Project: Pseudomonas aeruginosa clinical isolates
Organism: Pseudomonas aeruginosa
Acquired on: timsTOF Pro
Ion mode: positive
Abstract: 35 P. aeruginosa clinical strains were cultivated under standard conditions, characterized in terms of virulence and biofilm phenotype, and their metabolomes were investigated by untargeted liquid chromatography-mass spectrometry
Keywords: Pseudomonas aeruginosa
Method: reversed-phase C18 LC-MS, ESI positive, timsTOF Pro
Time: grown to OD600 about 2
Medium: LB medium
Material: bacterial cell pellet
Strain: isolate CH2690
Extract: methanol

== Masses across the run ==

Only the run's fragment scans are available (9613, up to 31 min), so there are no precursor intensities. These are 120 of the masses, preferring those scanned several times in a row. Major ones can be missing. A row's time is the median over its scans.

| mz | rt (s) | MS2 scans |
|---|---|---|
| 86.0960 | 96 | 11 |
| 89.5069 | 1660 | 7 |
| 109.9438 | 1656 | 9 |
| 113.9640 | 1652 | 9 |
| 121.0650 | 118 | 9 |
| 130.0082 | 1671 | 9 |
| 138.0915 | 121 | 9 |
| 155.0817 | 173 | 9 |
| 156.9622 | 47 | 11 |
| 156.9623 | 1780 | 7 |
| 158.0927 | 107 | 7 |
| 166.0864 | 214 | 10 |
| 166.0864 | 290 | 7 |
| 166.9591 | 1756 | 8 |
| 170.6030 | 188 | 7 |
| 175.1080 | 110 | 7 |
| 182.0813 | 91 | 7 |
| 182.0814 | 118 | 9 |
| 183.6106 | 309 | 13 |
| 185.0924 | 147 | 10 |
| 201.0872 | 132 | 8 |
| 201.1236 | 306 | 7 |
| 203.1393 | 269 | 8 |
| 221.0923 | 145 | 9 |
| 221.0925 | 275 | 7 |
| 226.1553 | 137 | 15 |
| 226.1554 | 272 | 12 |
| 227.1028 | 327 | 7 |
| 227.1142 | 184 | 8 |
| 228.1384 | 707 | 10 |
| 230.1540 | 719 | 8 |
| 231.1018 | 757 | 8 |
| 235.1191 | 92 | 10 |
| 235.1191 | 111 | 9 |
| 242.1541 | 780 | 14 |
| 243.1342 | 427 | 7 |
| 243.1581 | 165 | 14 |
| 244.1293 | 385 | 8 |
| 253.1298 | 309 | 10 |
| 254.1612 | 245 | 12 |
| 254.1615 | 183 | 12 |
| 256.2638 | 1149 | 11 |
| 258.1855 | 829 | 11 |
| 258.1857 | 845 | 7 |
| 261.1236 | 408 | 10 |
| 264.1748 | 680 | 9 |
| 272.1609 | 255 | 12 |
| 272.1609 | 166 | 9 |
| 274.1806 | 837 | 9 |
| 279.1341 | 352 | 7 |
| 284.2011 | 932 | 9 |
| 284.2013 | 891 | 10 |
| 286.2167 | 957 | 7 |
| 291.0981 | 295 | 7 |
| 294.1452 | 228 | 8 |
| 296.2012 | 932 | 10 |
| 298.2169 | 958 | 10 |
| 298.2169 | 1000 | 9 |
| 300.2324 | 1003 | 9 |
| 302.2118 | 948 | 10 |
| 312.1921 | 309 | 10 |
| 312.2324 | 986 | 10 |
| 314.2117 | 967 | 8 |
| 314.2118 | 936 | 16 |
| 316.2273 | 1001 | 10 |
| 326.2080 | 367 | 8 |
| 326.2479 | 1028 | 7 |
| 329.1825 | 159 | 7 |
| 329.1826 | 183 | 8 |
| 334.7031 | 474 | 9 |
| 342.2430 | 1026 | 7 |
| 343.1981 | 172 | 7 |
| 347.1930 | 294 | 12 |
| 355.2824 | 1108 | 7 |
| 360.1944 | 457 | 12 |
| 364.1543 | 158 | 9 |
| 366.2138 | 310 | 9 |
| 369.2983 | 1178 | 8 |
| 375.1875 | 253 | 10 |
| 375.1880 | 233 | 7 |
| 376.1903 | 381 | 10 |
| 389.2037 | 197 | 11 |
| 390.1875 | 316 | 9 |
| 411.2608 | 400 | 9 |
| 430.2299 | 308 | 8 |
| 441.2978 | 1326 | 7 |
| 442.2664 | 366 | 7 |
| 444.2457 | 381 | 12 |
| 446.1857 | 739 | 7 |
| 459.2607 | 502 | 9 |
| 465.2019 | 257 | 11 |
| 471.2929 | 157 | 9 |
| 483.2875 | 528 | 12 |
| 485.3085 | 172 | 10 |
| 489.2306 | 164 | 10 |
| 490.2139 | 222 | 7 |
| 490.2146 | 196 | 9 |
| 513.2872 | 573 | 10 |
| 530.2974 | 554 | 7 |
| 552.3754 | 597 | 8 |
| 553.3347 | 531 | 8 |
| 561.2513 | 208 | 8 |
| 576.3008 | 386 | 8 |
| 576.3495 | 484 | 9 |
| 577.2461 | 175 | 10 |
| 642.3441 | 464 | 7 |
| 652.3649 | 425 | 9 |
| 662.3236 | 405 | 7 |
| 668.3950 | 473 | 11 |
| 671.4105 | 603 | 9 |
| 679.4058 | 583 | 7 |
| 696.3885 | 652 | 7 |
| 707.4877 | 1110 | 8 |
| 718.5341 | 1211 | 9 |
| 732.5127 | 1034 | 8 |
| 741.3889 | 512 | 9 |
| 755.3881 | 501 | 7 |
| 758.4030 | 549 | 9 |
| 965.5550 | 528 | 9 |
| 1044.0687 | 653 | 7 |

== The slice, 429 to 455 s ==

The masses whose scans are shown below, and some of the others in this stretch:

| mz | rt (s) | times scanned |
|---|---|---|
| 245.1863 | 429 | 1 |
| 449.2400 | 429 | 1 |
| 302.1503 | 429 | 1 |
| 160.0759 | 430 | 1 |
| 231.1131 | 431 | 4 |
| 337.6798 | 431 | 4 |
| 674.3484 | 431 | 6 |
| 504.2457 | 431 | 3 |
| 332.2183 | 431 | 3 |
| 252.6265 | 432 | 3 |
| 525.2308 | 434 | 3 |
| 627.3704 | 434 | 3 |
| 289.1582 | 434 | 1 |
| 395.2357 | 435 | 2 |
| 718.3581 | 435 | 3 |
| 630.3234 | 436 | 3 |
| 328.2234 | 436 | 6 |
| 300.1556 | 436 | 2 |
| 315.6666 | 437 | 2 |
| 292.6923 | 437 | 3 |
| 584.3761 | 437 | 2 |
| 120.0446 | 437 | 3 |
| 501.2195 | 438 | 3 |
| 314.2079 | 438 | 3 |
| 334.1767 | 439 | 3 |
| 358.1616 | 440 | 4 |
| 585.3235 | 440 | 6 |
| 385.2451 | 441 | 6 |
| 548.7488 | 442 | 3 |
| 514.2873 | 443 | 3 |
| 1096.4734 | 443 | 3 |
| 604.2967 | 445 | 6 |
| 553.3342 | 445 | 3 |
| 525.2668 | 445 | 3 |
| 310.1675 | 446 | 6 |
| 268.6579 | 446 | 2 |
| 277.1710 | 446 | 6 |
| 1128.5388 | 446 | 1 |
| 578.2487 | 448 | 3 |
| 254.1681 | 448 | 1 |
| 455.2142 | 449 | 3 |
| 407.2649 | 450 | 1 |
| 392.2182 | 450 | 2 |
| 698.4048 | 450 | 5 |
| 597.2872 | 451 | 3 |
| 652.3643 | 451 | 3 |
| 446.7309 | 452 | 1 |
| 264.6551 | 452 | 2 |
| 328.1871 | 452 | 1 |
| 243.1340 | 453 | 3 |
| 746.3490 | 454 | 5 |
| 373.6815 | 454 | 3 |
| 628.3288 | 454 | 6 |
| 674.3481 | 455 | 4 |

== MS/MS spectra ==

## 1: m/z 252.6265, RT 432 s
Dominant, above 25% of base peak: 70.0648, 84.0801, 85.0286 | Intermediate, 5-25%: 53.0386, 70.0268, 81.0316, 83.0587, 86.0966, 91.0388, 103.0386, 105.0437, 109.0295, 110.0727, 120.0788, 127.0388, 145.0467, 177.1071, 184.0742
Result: Formula: undetermined. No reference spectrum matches.

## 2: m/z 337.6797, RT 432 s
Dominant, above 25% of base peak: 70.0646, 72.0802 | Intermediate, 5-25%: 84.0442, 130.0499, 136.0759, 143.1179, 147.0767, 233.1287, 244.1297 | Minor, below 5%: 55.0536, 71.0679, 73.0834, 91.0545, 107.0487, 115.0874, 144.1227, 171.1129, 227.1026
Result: By mass alone: 136.0759 C8H10NO+, 130.0499 C5H8NO3+, 84.0442 C4H6NO+, 72.0802 C4H10N+, 70.0646 C4H8N+. Possible markers: 70.0646 (proline immonium). Formula: undetermined. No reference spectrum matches.

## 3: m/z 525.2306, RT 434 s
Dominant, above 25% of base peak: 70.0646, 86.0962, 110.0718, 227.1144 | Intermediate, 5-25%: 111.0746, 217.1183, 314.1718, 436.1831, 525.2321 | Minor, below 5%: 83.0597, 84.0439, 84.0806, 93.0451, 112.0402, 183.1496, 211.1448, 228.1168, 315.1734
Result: Peaks explained: 227.1144 C9H15N4O3+, 110.0718 C5H8N3+, 86.0962 C5H12N+, 70.0646 C4H8N+. C22H33N6O9+; most likely C22H32N6O9 as [M+H]+. No structure assigned. (p = 0.77)

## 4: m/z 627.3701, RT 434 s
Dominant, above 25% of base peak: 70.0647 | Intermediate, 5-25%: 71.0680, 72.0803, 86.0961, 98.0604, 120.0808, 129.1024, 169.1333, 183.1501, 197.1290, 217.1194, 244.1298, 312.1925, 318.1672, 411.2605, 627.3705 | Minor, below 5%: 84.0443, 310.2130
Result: Fragments: 86.0961 C5H12N+, 70.0647 C4H8N+. Tentatively CCC(C)C(NC(=O)C1CCCN1C(=O)C(N)C(C)C)C(=O)NC(C(=O)N1CCCC1C(=O)NC(C(=O)O)C(C)O)C(C)O or a related isomer (C29H50N6O9, [M+H]+). (p = 0.52).
Chance of each structure for C29H50N6O9 [M+H]+: 0.12 CCC(C)C(NC(=O)C1CCCN1C(=O)C(N)C(C)C)C(=O)NC(C(=O)N1CCCC1C(=O)NC(C(=O)O)C(C)O)C(C)O | 0.03 CC(C)CC(NC(=O)C1CCCN1C(=O)C(N)C(C)C)C(=O)NC(C(=O)N1CCCC1C(=O)NC(C(=O)O)C(C)O)C(C)O (in silico) | 0.85 something else

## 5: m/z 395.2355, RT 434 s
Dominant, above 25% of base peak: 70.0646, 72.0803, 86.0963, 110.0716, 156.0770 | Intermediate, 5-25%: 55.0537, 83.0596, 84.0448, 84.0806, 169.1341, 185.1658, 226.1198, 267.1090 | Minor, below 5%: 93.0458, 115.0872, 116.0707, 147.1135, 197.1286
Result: By mass alone: 156.0770 C6H10N3O2+, 110.0716 C5H8N3+, 86.0963 C5H12N+, 72.0803 C4H10N+, 70.0646 C4H8N+. Possible markers: 110.0716 (histidine immonium), 86.0963 (leucine or isoleucine immonium), 70.0646 (proline immonium). Formula: undetermined. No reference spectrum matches.

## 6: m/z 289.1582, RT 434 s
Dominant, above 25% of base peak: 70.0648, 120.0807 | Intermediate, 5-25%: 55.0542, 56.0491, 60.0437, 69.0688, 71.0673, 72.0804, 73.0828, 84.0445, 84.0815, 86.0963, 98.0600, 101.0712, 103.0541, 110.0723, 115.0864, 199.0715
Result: Tentative formulas, best first: C13H25N2O3S+ 0.54. If right, neutral C13H24N2O3S, [M+H]+. Assuming C13H25N2O3S+: peaks explained: 120.0807 C8H10N+, 86.0963 C5H12N+, 70.0648 C4H8N+. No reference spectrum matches.

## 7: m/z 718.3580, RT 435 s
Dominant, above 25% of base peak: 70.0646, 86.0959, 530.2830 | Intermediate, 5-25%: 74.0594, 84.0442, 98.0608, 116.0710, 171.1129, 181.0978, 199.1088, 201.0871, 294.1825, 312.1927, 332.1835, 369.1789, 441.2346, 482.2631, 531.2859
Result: Assigned ions: 199.1088 C9H15N2O3+, 181.0978 C9H13N2O2+, 171.1129 C8H15N2O2+, 116.0710 C5H10NO2+, 86.0959 C5H12N+, 70.0646 C4H8N+. C30H52N7O13+; most likely C30H51N7O13 as [M+H]+. No structure assigned. (p = 0.73)

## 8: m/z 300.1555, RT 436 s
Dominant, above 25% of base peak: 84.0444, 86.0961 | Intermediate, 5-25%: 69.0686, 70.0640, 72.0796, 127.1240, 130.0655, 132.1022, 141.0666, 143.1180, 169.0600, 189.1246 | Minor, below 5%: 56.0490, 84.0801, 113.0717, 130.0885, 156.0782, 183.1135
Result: Assigned ions: 143.1180 C7H15N2O+, 141.0666 C6H9N2O2+, 132.1022 C6H14NO2+, 130.0655 C9H8N+, 86.0961 C5H12N+, 84.0444 C4H6NO+. C13H22N3O5+; most likely C13H21N3O5 as [M+H]+. No structure assigned. (p = 0.75).
Chance of each structure for C13H21N3O5 [M+H]+: 0.13 CCC(C)C(NC(=O)CNC(=O)C1CCC(=O)N1)C(=O)O (in silico) | 0.87 something else

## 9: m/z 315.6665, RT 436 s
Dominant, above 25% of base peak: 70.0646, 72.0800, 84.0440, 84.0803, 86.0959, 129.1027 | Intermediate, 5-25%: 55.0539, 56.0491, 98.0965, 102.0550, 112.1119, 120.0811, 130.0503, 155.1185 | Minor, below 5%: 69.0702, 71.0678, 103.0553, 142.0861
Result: By mass alone: 86.0959 C5H12N+, 84.0803 C5H10N+, 84.0440 C4H6NO+, 70.0646 C4H8N+, 56.0491 C3H6N+. Possible markers: 86.0959 (leucine or isoleucine immonium), 84.0803 (lysine or pipecolate immonium), 84.0440 (glutamate or glutamine fragment). Formula: undetermined. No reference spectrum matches.

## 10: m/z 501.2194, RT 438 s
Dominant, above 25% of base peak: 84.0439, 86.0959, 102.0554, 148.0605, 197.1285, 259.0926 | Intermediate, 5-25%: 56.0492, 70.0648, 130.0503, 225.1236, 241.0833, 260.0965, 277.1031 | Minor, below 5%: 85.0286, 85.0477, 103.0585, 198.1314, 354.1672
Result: C21H33N4O10+; most likely C21H32N4O10 as [M+H]+. No structure assigned. (p = 0.87).
Chance of each structure for C21H32N4O10 [M+H]+: 0.13 CC(C)CC(NC(=O)C1CCC(=O)N1)C(=O)NC(CCC(=O)O)C(=O)NC(CCC(=O)O)C(=O)O (in silico) | 0.05 CCC(C)C(NC(=O)C1CCC(=O)N1)C(=O)NC(CCC(=O)O)C(=O)NC(CCC(=O)O)C(=O)O (in silico) | 0.82 something else

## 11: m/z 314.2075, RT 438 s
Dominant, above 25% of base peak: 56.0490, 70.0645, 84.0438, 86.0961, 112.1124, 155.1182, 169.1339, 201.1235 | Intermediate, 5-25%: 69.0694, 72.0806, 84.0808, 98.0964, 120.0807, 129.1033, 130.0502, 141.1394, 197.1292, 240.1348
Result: Assigned ions: 201.1235 C9H17N2O3+, 70.0645 C4H8N+. Ion formula probably C15H28N3O4+. (p = 0.81)

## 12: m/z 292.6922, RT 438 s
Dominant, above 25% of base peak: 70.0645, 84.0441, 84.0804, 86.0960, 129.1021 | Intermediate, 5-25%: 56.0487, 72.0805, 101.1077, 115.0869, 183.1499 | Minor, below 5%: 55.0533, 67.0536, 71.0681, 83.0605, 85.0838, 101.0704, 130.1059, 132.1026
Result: By mass alone: 86.0960 C5H12N+, 84.0804 C5H10N+, 84.0441 C4H6NO+, 72.0805 C4H10N+, 70.0645 C4H8N+. Possible markers: 86.0960 (leucine or isoleucine immonium), 84.0804 (lysine or pipecolate immonium), 84.0441 (glutamate or glutamine fragment). Formula: undetermined. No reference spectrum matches.

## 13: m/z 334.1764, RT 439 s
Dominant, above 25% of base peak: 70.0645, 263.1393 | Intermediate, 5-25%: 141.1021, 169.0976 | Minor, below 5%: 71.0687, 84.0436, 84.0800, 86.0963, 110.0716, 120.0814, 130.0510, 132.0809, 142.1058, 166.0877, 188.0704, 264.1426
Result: Assigned product ions: 263.1393 C14H19N2O3+, 70.0645 C4H8N+. Likely Ala-Pro-Phe, CC(N)C(=O)N1CCCC1C(=O)NC(Cc1ccccc1)C(=O)O or a close isomer (C17H23N3O4, [M+H]+). (p = 0.75)

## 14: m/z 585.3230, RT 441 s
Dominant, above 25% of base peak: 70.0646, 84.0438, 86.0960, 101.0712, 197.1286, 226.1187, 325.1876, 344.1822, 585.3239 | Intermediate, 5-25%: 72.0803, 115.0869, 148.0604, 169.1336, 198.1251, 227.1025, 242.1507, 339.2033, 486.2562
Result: Peaks explained: 344.1822 C15H26N3O6+, 325.1876 C15H25N4O4+, 226.1187 C10H16N3O3+, 197.1286 C10H17N2O2+, 101.0712 C4H9N2O+, 70.0646 C4H8N+. Tentatively CC(C)CC(NC(=O)C(CCC(N)=O)NC(=O)C1CCCN1C(=O)C(N)C(C)C)C(=O)NC(CCC(=O)O)C(=O)O or a related isomer (C26H44N6O9, [M+H]+). (p = 0.52).
Chance of each structure for C26H44N6O9 [M+H]+: 0.13 CC(C)CC(NC(=O)C(CCC(N)=O)NC(=O)C1CCCN1C(=O)C(N)C(C)C)C(=O)NC(CCC(=O)O)C(=O)O | 0.87 something else

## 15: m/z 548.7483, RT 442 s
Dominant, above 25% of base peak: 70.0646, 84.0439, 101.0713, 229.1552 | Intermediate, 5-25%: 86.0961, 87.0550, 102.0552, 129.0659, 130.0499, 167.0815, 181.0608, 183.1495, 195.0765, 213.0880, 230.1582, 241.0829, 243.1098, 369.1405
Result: By mass alone: 129.0659 C5H9N2O2+, 102.0552 C4H8NO2+, 101.0713 C4H9N2O+, 84.0439 C4H6NO+, 70.0646 C4H8N+. Possible markers: 84.0439 (glutamate or glutamine fragment), 70.0646 (proline immonium). Formula: undetermined. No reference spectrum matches.

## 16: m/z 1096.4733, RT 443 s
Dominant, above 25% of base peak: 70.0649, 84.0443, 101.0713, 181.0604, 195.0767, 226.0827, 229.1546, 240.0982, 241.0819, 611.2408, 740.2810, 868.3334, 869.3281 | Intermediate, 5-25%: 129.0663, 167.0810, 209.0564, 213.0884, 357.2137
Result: By mass alone: 129.0663 C5H9N2O2+, 101.0713 C4H9N2O+, 84.0443 C4H6NO+, 70.0649 C4H8N+. Possible markers: 84.0443 (glutamate or glutamine fragment), 70.0649 (proline immonium). Formula: undetermined. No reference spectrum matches.

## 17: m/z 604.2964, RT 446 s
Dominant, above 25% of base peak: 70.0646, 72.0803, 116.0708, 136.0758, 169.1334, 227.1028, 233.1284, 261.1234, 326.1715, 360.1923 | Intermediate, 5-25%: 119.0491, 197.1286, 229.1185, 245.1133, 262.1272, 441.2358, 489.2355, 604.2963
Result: Assigned product ions: 261.1234 C14H17N2O3+, 70.0646 C4H8N+. Likely beta-casochemotide-1, CC(C)C(NC(=O)C1CCCN1C(=O)C(N)Cc1ccc(O)cc1)C(=O)NC(CCC(=O)O)C(=O)N1CCCC1C(=O)O or a close isomer (C29H41N5O9, [M+H]+). (p = 0.75)

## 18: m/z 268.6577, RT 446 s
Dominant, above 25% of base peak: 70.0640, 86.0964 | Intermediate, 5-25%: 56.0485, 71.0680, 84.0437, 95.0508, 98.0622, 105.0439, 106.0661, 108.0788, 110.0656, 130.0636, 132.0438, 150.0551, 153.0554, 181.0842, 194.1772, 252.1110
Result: Formula: undetermined. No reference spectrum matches.

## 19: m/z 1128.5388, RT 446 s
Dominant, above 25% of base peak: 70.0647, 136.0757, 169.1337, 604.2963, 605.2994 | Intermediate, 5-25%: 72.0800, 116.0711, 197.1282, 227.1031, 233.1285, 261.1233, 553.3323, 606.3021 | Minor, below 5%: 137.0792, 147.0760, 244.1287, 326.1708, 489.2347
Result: By mass alone: 169.1337 C9H17N2O+, 136.0757 C8H10NO+, 116.0711 C5H10NO2+, 70.0647 C4H8N+. Possible markers: 136.0757 (tyrosine immonium), 70.0647 (proline immonium). Formula: undetermined. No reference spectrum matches.

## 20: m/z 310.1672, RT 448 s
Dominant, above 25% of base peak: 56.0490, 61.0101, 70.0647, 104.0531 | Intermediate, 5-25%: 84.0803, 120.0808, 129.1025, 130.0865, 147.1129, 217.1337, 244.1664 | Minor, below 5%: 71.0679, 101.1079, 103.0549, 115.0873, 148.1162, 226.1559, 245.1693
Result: By mass alone: 130.0865 C6H12NO2+, 120.0808 C8H10N+, 84.0803 C5H10N+, 70.0647 C4H8N+, 56.0490 C3H6N+. Possible markers: 84.0803 (lysine or pipecolate immonium), 70.0647 (proline immonium). Tentative formulas, best first: C13H28NO5S+ 0.33. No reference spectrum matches.

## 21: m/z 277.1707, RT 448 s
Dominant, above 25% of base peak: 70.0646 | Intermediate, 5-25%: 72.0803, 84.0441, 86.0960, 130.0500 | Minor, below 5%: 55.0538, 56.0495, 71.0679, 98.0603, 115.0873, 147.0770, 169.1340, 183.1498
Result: Tentative formulas, best first: C19H21N2+ 0.60. If right, neutral C19H20N2, [M+H]+. Assuming C19H21N2+: assigned ions: 86.0960 C5H12N+, 72.0803 C4H10N+, 70.0646 C4H8N+. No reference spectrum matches.

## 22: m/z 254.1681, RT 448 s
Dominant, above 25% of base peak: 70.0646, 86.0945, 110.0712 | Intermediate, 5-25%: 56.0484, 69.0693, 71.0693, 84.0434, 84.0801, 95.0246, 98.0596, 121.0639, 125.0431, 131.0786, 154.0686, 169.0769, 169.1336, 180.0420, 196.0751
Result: By mass alone: 110.0712 C5H8N3+, 70.0646 C4H8N+, 69.0693 C5H9+. Possible markers: 110.0712 (histidine immonium), 70.0646 (proline immonium). Formula: undetermined. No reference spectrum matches.

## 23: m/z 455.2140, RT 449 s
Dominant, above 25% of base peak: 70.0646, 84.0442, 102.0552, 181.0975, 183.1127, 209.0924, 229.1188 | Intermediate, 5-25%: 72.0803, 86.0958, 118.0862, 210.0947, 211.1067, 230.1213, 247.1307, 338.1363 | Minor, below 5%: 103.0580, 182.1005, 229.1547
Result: Assigned ions: 229.1188 C10H17N2O4+, 209.0924 C10H13N2O3+, 181.0975 C9H13N2O2+, 102.0552 C4H8NO2+, 84.0442 C4H6NO+, 70.0646 C4H8N+. C20H31N4O8+; most likely C20H30N4O8 as [M+H]+. No structure assigned. (p = 0.87).
Chance of each structure for C20H32N4O9 [M+H-H2O]+: 0.10 CC(C)C(NC(=O)C(CCC(=O)O)NC(=O)C1CCCN1C(=O)C(N)CCC(=O)O)C(=O)O (in silico) | 0.90 something else

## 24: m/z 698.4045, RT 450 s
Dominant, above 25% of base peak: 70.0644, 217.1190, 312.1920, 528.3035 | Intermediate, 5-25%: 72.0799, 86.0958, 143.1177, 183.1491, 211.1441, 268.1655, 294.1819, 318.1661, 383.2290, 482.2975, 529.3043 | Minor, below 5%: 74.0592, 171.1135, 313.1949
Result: Fragment formulas: 528.3035 C24H42N5O8+, 318.1661 C13H24N3O6+, 312.1920 C15H26N3O4+, 183.1491 C10H19N2O+, 72.0799 C4H10N+, 70.0644 C4H8N+. C32H56N7O10+; most likely C32H55N7O10 as [M+H]+. No structure assigned. (p = 0.82)

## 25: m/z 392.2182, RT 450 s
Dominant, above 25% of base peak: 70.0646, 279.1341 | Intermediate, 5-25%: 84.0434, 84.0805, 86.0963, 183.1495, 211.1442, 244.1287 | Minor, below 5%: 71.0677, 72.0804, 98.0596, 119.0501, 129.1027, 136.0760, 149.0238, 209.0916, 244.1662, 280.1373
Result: Assigned product ions: 279.1341 C14H19N2O4+, 86.0963 C5H12N+, 84.0805 C5H10N+, 70.0646 C4H8N+. Tentatively Ile-Pro-Tyr, CCC(C)C(N)C(=O)N1CCCC1C(=O)NC(Cc1ccc(O)cc1)C(=O)O or a related isomer (C20H29N3O5, [M+H]+). (p = 0.52). Likely class: Carboxylic acids and derivatives.
Chance of each structure for C20H29N3O5 [M+H]+: 0.29 Ile-Pro-Tyr, CCC(C)C(N)C(=O)N1CCCC1C(=O)NC(Cc1ccc(O)cc1)C(=O)O | 0.15 Leu-Pro-Tyr, CC(C)CC(N)C(=O)N1CCCC1C(=O)NC(Cc1ccc(O)cc1)C(=O)O | 0.56 something else

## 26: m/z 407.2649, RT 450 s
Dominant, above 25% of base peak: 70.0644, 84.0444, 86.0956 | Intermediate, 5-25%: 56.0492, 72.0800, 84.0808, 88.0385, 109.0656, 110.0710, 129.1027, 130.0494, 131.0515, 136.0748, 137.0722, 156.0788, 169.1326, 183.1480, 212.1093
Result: C21H35N4O4+; most likely C21H36N4O5 as [M+H-H2O]+. No structure assigned. This scan alone may not settle the call. (p = 0.81).
Chance of each structure for C21H36N4O5 [M+H-H2O]+: 0.10 CC(C)CC(N)C(=O)N1CCCC1C(=O)NC(C(=O)N1CCCC1C(=O)O)C(C)C (in silico) | 0.03 CCC(C)C(N)C(=O)N1CCCC1C(=O)NC(C(=O)N1CCCC1C(=O)O)C(C)C (in silico) | 0.87 something else

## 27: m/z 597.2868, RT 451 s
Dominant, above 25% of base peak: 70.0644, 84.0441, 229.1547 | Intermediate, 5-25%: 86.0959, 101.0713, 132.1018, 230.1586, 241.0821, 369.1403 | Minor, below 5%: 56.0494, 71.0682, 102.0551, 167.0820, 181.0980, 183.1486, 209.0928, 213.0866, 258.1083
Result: Fragments: 229.1547 C11H21N2O3+, 101.0713 C4H9N2O+, 84.0441 C4H6NO+, 70.0644 C4H8N+. C26H41N6O10+; most likely C26H40N6O10 as [M+H]+. No structure assigned. (p = 0.82)

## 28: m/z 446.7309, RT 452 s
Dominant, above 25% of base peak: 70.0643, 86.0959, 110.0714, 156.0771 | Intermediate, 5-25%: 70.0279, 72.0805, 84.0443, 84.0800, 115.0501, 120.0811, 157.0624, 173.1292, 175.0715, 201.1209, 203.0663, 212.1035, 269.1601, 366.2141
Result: By mass alone: 156.0771 C6H10N3O2+, 110.0714 C5H8N3+, 86.0959 C5H12N+, 84.0443 C4H6NO+, 72.0805 C4H10N+. Possible markers: 110.0714 (histidine immonium), 86.0959 (leucine or isoleucine immonium). Formula: undetermined. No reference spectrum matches.

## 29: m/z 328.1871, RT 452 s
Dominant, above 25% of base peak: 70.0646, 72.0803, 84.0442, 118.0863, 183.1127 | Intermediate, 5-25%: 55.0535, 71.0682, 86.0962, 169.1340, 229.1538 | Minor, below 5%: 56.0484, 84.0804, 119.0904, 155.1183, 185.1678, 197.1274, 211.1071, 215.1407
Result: Assigned product ions: 183.1127 C9H15N2O2+, 84.0442 C4H6NO+, 72.0803 C4H10N+, 70.0646 C4H8N+. C15H26N3O5+; most likely C15H25N3O5 as [M+H]+. No structure assigned. (p = 0.90).
Chance of each structure: 0.16 CC(C)C(NC(=O)C(NC(=O)C1CCC(=O)N1)C(C)C)C(=O)O as [M+H]+ (in silico) | 0.10 Glu-Val-Val, CC(C)C(NC(=O)C(NC(=O)C(N)CCC(=O)O)C(C)C)C(=O)O as [M+H-H2O]+ | 0.74 something else

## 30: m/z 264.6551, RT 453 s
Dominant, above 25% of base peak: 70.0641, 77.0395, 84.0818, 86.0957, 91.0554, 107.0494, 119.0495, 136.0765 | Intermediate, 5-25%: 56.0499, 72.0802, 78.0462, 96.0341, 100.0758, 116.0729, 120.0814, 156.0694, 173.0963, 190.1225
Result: By mass alone: 56.0499 C3H6N+. Formula: undetermined. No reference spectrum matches.

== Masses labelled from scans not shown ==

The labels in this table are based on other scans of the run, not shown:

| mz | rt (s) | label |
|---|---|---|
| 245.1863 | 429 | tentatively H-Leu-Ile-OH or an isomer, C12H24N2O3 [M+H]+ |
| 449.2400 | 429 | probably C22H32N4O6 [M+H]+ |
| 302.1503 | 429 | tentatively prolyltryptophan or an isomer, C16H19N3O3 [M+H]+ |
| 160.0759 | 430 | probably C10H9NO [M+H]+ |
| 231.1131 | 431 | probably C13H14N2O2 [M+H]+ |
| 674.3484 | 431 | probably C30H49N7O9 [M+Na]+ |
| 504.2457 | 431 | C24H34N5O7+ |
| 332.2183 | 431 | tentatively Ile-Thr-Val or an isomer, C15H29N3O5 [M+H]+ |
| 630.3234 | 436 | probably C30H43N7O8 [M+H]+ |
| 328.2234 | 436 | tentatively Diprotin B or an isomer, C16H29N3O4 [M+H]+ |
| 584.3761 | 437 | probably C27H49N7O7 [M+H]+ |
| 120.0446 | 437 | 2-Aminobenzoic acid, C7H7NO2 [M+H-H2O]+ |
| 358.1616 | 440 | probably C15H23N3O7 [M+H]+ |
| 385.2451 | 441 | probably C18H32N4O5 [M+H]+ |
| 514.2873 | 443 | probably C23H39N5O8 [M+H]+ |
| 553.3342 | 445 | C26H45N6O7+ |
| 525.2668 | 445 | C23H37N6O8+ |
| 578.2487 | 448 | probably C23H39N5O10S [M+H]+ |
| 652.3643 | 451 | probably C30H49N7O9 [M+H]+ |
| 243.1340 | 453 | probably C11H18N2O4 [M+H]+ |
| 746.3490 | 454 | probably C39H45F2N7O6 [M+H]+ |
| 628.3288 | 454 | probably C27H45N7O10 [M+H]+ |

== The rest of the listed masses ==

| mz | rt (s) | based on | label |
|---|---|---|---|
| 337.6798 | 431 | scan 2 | not assigned |
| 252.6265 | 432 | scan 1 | not assigned |
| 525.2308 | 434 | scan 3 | probably C22H32N6O9 [M+H]+ |
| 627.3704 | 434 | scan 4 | tentatively CCC(C)C(NC(=O)C1CCCN1C(=O)C(N)C(C)C)C(=O)NC(C(=O)N1CCCC1C(=O)NC(C(=O)O)C(C)O)C(C)O or an isomer, C29H50N6O9 [M+H]+ |
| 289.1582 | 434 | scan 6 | not assigned |
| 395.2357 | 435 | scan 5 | not assigned |
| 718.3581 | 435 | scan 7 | probably C30H51N7O13 [M+H]+ |
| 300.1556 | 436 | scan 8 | probably C13H21N3O5 [M+H]+ |
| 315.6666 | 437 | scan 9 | not assigned |
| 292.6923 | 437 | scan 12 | not assigned |
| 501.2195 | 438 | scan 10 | probably C21H32N4O10 [M+H]+ |
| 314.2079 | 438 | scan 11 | tentatively C15H28N3O4+ |
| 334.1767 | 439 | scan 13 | likely Ala-Pro-Phe or an isomer, C17H23N3O4 [M+H]+ |
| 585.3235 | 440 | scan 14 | tentatively CC(C)CC(NC(=O)C(CCC(N)=O)NC(=O)C1CCCN1C(=O)C(N)C(C)C)C(=O)NC(CCC(=O)O)C(=O)O or an isomer, C26H44N6O9 [M+H]+ |
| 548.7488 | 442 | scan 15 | not assigned |
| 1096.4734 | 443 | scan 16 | not assigned |
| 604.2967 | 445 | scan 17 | likely beta-casochemotide-1 or an isomer, C29H41N5O9 [M+H]+ |
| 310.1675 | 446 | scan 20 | not assigned |
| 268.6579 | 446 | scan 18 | not assigned |
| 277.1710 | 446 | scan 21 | not assigned |
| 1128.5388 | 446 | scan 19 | not assigned |
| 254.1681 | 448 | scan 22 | not assigned |
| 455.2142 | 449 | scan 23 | probably C20H30N4O8 [M+H]+ |
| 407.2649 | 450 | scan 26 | probably C21H36N4O5 [M+H-H2O]+ |
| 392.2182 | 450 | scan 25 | tentatively Ile-Pro-Tyr or an isomer, C20H29N3O5 [M+H]+ |
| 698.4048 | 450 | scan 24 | probably C32H55N7O10 [M+H]+ |
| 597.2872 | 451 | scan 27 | probably C26H40N6O10 [M+H]+ |
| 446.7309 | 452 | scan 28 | not assigned |
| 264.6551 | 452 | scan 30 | not assigned |
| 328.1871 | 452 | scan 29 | probably C15H25N3O5 [M+H]+ |
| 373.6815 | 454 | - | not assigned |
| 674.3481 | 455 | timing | probably [M+Na]+ of the molecule that gives 652.3643 (C30H49N7O9) |

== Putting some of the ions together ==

- At 451 s, 2 masses probably come from one molecule, C30H49N7O9: 652.3643 [M+H]+ and 674.3481 [M+Na]+.